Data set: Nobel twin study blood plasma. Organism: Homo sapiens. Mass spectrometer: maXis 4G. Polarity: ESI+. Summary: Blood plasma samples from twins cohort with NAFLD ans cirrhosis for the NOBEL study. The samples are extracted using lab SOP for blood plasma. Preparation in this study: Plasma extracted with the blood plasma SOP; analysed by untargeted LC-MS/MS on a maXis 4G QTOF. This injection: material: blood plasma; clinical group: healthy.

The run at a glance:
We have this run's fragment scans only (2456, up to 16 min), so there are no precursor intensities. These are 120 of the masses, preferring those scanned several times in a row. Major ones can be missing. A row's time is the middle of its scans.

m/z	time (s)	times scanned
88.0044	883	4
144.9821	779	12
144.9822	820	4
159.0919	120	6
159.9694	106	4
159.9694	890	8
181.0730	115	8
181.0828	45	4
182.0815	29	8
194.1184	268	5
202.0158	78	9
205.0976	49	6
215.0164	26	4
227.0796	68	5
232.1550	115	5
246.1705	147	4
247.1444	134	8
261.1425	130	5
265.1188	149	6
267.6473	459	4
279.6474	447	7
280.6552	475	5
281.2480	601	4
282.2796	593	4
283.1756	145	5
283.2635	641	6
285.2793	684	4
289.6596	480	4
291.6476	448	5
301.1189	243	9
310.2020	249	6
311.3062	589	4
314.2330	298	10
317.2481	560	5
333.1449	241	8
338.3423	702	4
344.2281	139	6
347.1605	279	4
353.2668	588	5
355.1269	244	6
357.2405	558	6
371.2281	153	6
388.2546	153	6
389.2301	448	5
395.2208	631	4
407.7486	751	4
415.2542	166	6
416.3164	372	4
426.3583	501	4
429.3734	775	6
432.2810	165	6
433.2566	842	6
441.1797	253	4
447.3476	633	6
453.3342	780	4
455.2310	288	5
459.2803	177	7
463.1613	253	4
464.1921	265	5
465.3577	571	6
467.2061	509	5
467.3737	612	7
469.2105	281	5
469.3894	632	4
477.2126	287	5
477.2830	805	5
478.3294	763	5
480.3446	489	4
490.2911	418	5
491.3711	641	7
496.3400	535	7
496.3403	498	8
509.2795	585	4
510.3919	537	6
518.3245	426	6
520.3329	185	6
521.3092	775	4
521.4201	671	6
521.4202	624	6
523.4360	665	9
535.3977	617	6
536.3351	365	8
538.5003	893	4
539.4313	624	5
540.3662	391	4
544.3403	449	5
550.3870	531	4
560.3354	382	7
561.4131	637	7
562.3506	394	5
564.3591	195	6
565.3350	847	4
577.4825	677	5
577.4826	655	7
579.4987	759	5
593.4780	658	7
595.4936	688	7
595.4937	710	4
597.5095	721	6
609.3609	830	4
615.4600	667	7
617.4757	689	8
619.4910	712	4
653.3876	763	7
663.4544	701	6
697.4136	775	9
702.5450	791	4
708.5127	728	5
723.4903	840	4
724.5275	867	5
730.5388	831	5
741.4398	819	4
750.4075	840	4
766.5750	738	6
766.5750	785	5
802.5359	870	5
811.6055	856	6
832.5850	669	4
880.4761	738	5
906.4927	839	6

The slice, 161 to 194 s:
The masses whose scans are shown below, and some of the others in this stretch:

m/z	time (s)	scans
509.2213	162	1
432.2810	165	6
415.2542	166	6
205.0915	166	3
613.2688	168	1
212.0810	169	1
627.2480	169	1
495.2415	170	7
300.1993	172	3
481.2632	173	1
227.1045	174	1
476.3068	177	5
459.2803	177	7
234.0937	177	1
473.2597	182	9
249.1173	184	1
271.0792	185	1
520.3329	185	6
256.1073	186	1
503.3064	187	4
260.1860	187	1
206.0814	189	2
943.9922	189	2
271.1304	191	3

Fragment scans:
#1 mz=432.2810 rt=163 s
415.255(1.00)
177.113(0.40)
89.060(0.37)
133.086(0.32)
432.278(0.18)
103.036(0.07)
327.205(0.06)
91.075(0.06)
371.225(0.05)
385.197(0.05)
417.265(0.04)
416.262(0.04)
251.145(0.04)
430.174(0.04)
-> Mass differences fit NH3 to 415.255. Fragment formulas: 415.255 C18H39O10+, 177.113 C8H17O4+, 133.086 C6H13O3+, 91.075 C4H11O2+, 89.060 C4H9O2+. [M+NH4]+ of C18H38O10; probably Nonaethylene glycol, OCCOCCOCCOCCOCCOCCOCCOCCOCCO or a near isomer.
Chance of each structure for C18H38O10 [M+NH4]+: Nonaethylene glycol, OCCOCCOCCOCCOCCOCCOCCOCCOCCO (0.42); other (0.58)

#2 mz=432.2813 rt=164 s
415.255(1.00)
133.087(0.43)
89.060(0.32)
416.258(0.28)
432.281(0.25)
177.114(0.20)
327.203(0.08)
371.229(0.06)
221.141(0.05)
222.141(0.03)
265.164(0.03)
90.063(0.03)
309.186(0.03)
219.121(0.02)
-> Mass differences fit NH3 to 415.255. By mass alone: 89.060 C4H9O2+. Often a marker: 89.060 (polyethylene glycol unit); isomers are possible. No confident formula. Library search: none.

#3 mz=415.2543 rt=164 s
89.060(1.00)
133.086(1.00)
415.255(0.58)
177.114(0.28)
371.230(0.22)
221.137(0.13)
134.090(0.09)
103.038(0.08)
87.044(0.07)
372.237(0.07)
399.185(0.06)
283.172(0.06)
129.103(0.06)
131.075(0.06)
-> Appears at about the same time as scan 1, and together they fit one molecule, C18H38O10, as [M+NH4]+ there and [M+H]+ here. Likely Nonaethylene glycol, OCCOCCOCCOCCOCCOCCOCCOCCOCCO (C18H38O10, [M+H]+). This scan alone may not settle the call.
Chance of each structure for C18H38O10 [M+H]+: Nonaethylene glycol, OCCOCCOCCOCCOCCOCCOCCOCCOCCO (0.73); OCCOCCOCCOCC(COCCO)COCCOCCOCCO (0.04); OCCOCCOCCOCCOCCOCC(O)CCC(CO)(CO)CO (0.03); other (0.20)

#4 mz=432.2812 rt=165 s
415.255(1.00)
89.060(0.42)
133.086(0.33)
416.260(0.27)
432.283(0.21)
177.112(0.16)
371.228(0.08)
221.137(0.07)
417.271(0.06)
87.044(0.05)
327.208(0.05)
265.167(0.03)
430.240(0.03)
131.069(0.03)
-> Mass differences fit NH3 to 415.255. [M+NH4]+ of C18H38O10; probably Nonaethylene glycol, OCCOCCOCCOCCOCCOCCOCCOCCOCCO or a near isomer. Likely class: Organooxygen compounds.
Chance of each structure for C18H38O10 [M+NH4]+: Nonaethylene glycol, OCCOCCOCCOCCOCCOCCOCCOCCOCCO (0.43); other (0.57)

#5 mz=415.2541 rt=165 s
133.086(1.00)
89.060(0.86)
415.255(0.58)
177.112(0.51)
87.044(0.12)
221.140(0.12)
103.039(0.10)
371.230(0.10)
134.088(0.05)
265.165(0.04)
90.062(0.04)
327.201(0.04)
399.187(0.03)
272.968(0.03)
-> Appears at about the same time as scan 1, and together they fit one molecule, C18H38O10, as [M+NH4]+ there and [M+H]+ here. The ion is then C18H39O10+.

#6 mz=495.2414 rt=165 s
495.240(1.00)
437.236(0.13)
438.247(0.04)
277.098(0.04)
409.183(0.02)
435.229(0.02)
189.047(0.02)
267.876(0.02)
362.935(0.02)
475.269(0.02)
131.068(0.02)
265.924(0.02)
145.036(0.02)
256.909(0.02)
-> Best ion formula, uncertain: C20H40NaO12+. This scan alone may not settle the call.

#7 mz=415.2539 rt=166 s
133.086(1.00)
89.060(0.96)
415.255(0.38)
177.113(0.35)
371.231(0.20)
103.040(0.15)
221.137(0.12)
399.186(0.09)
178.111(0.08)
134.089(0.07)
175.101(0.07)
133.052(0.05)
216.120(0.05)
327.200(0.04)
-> Elutes with scan 1, and together they fit one molecule, C18H38O10, as [M+NH4]+ there and [M+H]+ here. Likely Nonaethylene glycol, OCCOCCOCCOCCOCCOCCOCCOCCOCCO (C18H38O10, [M+H]+). This scan alone may not settle the call.
Chance of each structure for C18H38O10 [M+H]+: Nonaethylene glycol, OCCOCCOCCOCCOCCOCCOCCOCCOCCO (0.72); OCCOCCOCCOCC(COCCO)COCCOCCOCCO (0.06); COCOCOCCCOCOCCCOCOCCCOCCOCCO (0.04); other (0.18)

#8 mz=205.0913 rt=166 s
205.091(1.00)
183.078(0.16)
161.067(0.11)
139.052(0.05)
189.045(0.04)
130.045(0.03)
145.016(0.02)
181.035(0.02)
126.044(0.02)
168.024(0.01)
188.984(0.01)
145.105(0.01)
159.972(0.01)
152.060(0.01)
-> No confident formula. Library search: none.

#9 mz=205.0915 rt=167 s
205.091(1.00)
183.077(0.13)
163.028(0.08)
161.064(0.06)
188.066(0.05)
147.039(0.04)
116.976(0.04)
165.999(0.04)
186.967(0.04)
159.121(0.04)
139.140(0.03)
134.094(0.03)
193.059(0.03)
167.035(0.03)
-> Mass differences fit NH3 to 188.066. No confident formula. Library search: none.

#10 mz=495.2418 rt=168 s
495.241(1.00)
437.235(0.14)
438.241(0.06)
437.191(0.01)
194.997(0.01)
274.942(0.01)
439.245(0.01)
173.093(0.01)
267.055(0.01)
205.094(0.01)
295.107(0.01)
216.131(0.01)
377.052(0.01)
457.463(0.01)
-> Best ion formula, uncertain: C20H40NaO12+. This scan alone may not settle the call.

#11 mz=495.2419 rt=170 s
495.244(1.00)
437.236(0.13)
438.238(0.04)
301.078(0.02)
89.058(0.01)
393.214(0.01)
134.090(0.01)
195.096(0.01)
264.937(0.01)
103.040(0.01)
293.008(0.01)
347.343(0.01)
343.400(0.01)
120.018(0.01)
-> Best ion formula, uncertain: C20H40NaO12+.

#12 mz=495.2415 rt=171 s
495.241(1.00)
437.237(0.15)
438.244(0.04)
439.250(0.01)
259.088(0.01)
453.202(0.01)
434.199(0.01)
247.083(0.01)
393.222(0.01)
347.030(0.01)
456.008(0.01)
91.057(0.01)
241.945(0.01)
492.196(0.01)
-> Best ion formula, uncertain: C20H40NaO12+. This scan alone may not settle the call.

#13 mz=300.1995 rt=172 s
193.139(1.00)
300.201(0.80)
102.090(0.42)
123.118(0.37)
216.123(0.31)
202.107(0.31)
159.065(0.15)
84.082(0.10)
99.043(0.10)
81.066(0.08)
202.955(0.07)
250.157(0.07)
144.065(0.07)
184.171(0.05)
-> By mass alone: 123.118 C9H15+. No confident formula. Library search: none.

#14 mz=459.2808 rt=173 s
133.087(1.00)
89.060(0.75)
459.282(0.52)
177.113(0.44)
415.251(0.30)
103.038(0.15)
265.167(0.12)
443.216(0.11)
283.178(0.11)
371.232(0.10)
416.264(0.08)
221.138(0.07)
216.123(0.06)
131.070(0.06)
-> Likely decaethylene glycol, OCCOCCOCCOCCOCCOCCOCCOCCOCCOCCO (C20H42O11, [M+H]+). This scan alone may not settle the call.
Chance of each structure for C20H42O11 [M+H]+: decaethylene glycol, OCCOCCOCCOCCOCCOCCOCCOCCOCCOCCO (0.76); other (0.24)

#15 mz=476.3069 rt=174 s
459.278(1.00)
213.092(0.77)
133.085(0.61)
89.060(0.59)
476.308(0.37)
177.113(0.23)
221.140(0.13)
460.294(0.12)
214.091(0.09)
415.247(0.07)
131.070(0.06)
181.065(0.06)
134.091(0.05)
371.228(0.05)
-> Comes out with scan 14, and the two masses fit one molecule, C20H42O11, as [M+H]+ there and [M+NH4]+ here. The ion is then C20H46NO11+.

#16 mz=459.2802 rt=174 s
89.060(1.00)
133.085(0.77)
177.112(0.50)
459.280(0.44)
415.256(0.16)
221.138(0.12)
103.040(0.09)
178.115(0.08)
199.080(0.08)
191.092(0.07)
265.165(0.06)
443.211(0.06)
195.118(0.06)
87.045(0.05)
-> Formula C20H42O11, ion [M+H]+. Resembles decaethylene glycol (OCCOCCOCCOCCOCCOCCOCCOCCOCCOCCO) but not peak for peak; possibly an isomer.

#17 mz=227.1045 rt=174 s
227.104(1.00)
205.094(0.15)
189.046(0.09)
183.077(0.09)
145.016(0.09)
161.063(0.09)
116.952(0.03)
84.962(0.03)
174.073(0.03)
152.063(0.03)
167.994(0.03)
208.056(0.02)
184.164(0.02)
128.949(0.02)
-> Best ion formula, uncertain: C13H16NaO2+. Another ion of the same compound would help confirm this.

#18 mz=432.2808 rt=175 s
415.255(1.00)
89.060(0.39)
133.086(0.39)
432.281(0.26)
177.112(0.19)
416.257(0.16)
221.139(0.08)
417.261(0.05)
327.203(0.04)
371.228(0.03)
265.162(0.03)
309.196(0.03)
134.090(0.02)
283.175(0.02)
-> Mass differences fit NH3 to 415.255. [M+NH4]+ of C18H38O10; probably Nonaethylene glycol, OCCOCCOCCOCCOCCOCCOCCOCCOCCO or a near isomer.
Chance of each structure for C18H38O10 [M+NH4]+: Nonaethylene glycol, OCCOCCOCCOCCOCCOCCOCCOCCOCCO (0.44); other (0.56)

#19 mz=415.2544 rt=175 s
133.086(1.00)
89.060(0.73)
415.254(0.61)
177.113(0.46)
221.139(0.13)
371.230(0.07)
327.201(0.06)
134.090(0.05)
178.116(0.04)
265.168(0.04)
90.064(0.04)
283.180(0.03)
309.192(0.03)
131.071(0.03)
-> This mass peaks at the same time as that of scan 1, and together they fit one molecule, C18H38O10, as [M+NH4]+ there and [M+H]+ here. So this ion is probably C18H39O10+.

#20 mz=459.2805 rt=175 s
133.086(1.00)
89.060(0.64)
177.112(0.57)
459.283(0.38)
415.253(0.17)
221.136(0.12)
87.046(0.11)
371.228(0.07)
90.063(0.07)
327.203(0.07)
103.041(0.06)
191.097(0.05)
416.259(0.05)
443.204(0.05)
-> Peaks explained: 415.253 C18H39O10+, 177.112 C8H17O4+, 133.086 C6H13O3+, 89.060 C4H9O2+. [M+H]+ of C20H42O11; probably decaethylene glycol, OCCOCCOCCOCCOCCOCCOCCOCCOCCOCCO or a near isomer. Likely class: Organooxygen compounds.
Chance of each structure for C20H42O11 [M+H]+: decaethylene glycol, OCCOCCOCCOCCOCCOCCOCCOCCOCCOCCO (0.42); other (0.58)

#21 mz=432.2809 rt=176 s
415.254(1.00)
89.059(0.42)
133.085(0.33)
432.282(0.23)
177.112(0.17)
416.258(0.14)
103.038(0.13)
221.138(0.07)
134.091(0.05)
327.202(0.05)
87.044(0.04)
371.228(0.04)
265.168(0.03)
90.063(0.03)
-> Mass differences fit NH3 to 415.254. Assigned ions: 415.254 C18H39O10+, 133.085 C6H13O3+, 89.059 C4H9O2+. [M+NH4]+ of C18H38O10; probably Nonaethylene glycol, OCCOCCOCCOCCOCCOCCOCCOCCOCCO or a near isomer. Likely class: Organooxygen compounds.
Chance of each structure for C18H38O10 [M+NH4]+: Nonaethylene glycol, OCCOCCOCCOCCOCCOCCOCCOCCOCCO (0.43); other (0.57)

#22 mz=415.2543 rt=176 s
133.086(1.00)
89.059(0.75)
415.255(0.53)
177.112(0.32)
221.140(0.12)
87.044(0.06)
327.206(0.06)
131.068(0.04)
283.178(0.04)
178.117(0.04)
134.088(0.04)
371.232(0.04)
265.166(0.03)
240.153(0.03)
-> This mass peaks at the same time as that of scan 1, and together they fit one molecule, C18H38O10, as [M+NH4]+ there and [M+H]+ here. That would make the ion C18H39O10+.

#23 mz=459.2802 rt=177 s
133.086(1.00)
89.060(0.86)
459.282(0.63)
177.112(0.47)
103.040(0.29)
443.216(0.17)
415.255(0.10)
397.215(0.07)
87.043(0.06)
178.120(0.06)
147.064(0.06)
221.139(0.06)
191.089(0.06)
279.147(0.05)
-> Likely decaethylene glycol, OCCOCCOCCOCCOCCOCCOCCOCCOCCOCCO (C20H42O11, [M+H]+). Likely class: Organooxygen compounds.
Chance of each structure for C20H42O11 [M+H]+: decaethylene glycol, OCCOCCOCCOCCOCCOCCOCCOCCOCCOCCO (0.75); other (0.25)

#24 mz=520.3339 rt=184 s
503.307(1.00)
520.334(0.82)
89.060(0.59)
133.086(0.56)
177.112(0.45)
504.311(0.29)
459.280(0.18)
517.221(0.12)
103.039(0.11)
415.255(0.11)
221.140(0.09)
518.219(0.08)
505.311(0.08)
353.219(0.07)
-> Mass differences fit NH3 to 503.307. [M+NH4]+ of C22H46O12; probably undecaethylene glycol, OCCOCCOCCOCCOCCOCCOCCOCCOCCOCCOCCO or a near isomer. Likely class: Organooxygen compounds.
Chance of each structure for C22H46O12 [M+NH4]+: undecaethylene glycol, OCCOCCOCCOCCOCCOCCOCCOCCOCCOCCOCCO (0.42); other (0.58)

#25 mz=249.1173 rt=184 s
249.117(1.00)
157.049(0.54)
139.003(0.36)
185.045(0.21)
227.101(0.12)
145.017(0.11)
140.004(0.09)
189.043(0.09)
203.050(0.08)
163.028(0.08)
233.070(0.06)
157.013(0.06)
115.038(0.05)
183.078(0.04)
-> No confident formula. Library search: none.

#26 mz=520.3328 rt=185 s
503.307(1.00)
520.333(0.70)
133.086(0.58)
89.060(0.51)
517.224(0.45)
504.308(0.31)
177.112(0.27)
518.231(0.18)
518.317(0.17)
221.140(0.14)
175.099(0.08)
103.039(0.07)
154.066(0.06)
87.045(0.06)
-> Mass differences fit NH3 to 503.307. [M+NH4]+ of C22H46O12; probably undecaethylene glycol, OCCOCCOCCOCCOCCOCCOCCOCCOCCOCCOCCO or a near isomer. Likely class: Organooxygen compounds.
Chance of each structure for C22H46O12 [M+NH4]+: undecaethylene glycol, OCCOCCOCCOCCOCCOCCOCCOCCOCCOCCOCCO (0.41); other (0.59)

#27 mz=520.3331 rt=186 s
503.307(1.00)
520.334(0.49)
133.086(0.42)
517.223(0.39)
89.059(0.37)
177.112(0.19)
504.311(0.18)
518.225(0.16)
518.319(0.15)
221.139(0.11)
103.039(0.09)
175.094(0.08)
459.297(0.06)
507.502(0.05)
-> Mass differences fit NH3 to 503.307. [M+NH4]+ of C22H46O12; probably undecaethylene glycol, OCCOCCOCCOCCOCCOCCOCCOCCOCCOCCOCCO or a near isomer. Likely class: Organooxygen compounds.
Chance of each structure for C22H46O12 [M+NH4]+: undecaethylene glycol, OCCOCCOCCOCCOCCOCCOCCOCCOCCOCCOCCO (0.40); other (0.60)

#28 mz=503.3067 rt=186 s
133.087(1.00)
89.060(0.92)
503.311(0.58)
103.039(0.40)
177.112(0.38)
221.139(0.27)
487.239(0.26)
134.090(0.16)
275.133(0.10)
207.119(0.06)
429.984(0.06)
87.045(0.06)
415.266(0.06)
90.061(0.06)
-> Elutes with scan 24, and the two masses fit one molecule, C22H46O12, as [M+NH4]+ there and [M+H]+ here. Without that clue: By mass alone: 103.039 C4H7O3+, 89.060 C4H9O2+. Often a marker: 89.060 (polyethylene glycol unit); isomers are possible. No confident formula. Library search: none.

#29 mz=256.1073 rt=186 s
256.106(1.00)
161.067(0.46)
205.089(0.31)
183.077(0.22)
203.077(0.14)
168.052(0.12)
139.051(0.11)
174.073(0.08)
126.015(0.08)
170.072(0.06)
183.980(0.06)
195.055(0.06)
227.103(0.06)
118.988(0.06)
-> By mass alone: 139.051 C6H7N2O2+. No confident formula. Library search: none.

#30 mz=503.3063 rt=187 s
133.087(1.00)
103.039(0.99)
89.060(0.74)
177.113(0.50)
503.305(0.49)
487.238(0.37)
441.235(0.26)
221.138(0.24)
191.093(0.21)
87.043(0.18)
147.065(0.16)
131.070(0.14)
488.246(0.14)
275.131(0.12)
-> Appears at about the same time as scan 24, and together they fit one molecule, C22H46O12, as [M+NH4]+ there and [M+H]+ here. So this ion is probably C22H47O12+.

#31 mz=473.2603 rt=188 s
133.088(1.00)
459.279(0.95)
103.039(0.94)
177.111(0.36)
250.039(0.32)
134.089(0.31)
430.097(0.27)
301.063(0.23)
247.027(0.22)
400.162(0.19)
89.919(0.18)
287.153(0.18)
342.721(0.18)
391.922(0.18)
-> Best ion formula, uncertain: C20H41O12+. Some main peaks are unassigned, so the spectrum may be mixed.

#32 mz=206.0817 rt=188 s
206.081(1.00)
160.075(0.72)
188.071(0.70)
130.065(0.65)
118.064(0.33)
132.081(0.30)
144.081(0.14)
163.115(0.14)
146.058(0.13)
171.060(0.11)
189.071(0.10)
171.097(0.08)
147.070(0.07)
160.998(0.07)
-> Mass differences fit H2O to 188.071, CH2O2 to 160.075, C2H2O3 to 132.081. [M+H]+ of C11H11NO3; probably Indolelactic acid, O=C(O)C(O)Cc1c[nH]c2ccccc12 or a near isomer. Likely class: Indoles and derivatives.
Chance of each structure for C11H11NO3 [M+H]+: Indolelactic acid, O=C(O)C(O)Cc1c[nH]c2ccccc12 (0.46); other (0.54)

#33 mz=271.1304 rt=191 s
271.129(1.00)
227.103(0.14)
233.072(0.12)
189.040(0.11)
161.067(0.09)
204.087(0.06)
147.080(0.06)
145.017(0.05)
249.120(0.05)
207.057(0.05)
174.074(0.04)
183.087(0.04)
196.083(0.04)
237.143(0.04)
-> Best ion formula, uncertain: C15H20NaO3+.

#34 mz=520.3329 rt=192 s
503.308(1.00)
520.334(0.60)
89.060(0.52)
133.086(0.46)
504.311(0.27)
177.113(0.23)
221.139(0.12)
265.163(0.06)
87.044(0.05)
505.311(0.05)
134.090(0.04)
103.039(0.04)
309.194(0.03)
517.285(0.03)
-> [M+NH4]+ of C22H46O12; probably undecaethylene glycol, OCCOCCOCCOCCOCCOCCOCCOCCOCCOCCOCCO or a near isomer. Likely class: Organooxygen compounds.
Chance of each structure for C22H46O12 [M+NH4]+: undecaethylene glycol, OCCOCCOCCOCCOCCOCCOCCOCCOCCOCCOCCO (0.43); other (0.57)

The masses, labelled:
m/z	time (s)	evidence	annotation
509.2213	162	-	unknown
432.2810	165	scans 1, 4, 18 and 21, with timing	probably [M+NH4]+ of the molecule that gives 415.2542 (likely Nonaethylene glycol), usually a lab contaminant
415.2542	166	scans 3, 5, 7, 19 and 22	likely Nonaethylene glycol, C18H38O10 [M+H]+, usually a lab contaminant
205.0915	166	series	likely an ethoxylated polymer, one of a series with steps of C2H4O
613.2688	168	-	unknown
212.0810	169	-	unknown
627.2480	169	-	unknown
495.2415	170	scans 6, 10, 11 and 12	tentatively C20H40NaO12+
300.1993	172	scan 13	unknown
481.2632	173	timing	probably [M+Na]+ of the molecule that gives 459.2803 (likely decaethylene glycol), usually a lab contaminant
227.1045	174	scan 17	tentatively C13H16NaO2+, in a PEG-type series, so probably a contaminant
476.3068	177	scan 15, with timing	probably [M+NH4]+ of the molecule that gives 459.2803 (likely decaethylene glycol), usually a lab contaminant
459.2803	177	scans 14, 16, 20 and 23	likely decaethylene glycol, C20H42O11 [M+H]+, usually a lab contaminant
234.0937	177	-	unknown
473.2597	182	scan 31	tentatively C20H41O12+ (the spectrum may be mixed)
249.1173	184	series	likely an ethoxylated polymer, one of a series with steps of C2H4O
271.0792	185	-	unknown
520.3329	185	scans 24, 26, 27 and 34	likely undecaethylene glycol or an isomer, C22H46O12 [M+NH4]+, usually a lab contaminant
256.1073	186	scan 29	unknown
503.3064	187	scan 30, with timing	probably [M+H]+ of the molecule that gives 520.3329 (likely undecaethylene glycol or an isomer), usually a lab contaminant
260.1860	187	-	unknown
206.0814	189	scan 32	likely Indolelactic acid or an isomer, C11H11NO3 [M+H]+
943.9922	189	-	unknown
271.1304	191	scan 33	tentatively C15H20NaO3+, in a PEG-type series, so probably a contaminant

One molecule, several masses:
- At 166 s, 2 masses probably come from one molecule, likely Nonaethylene glycol (C18H38O10), usually a lab contaminant: 415.2542 [M+H]+ and 432.2810 [M+NH4]+.
- At 177 s, 3 masses probably come from one molecule, likely decaethylene glycol (C20H42O11), usually a lab contaminant: 459.2803 [M+H]+, 481.2632 [M+Na]+ and 476.3068 [M+NH4]+.
- At 185 s, 2 masses probably come from one molecule, likely undecaethylene glycol or an isomer (C22H46O12), usually a lab contaminant: 520.3329 [M+NH4]+ and 503.3064 [M+H]+.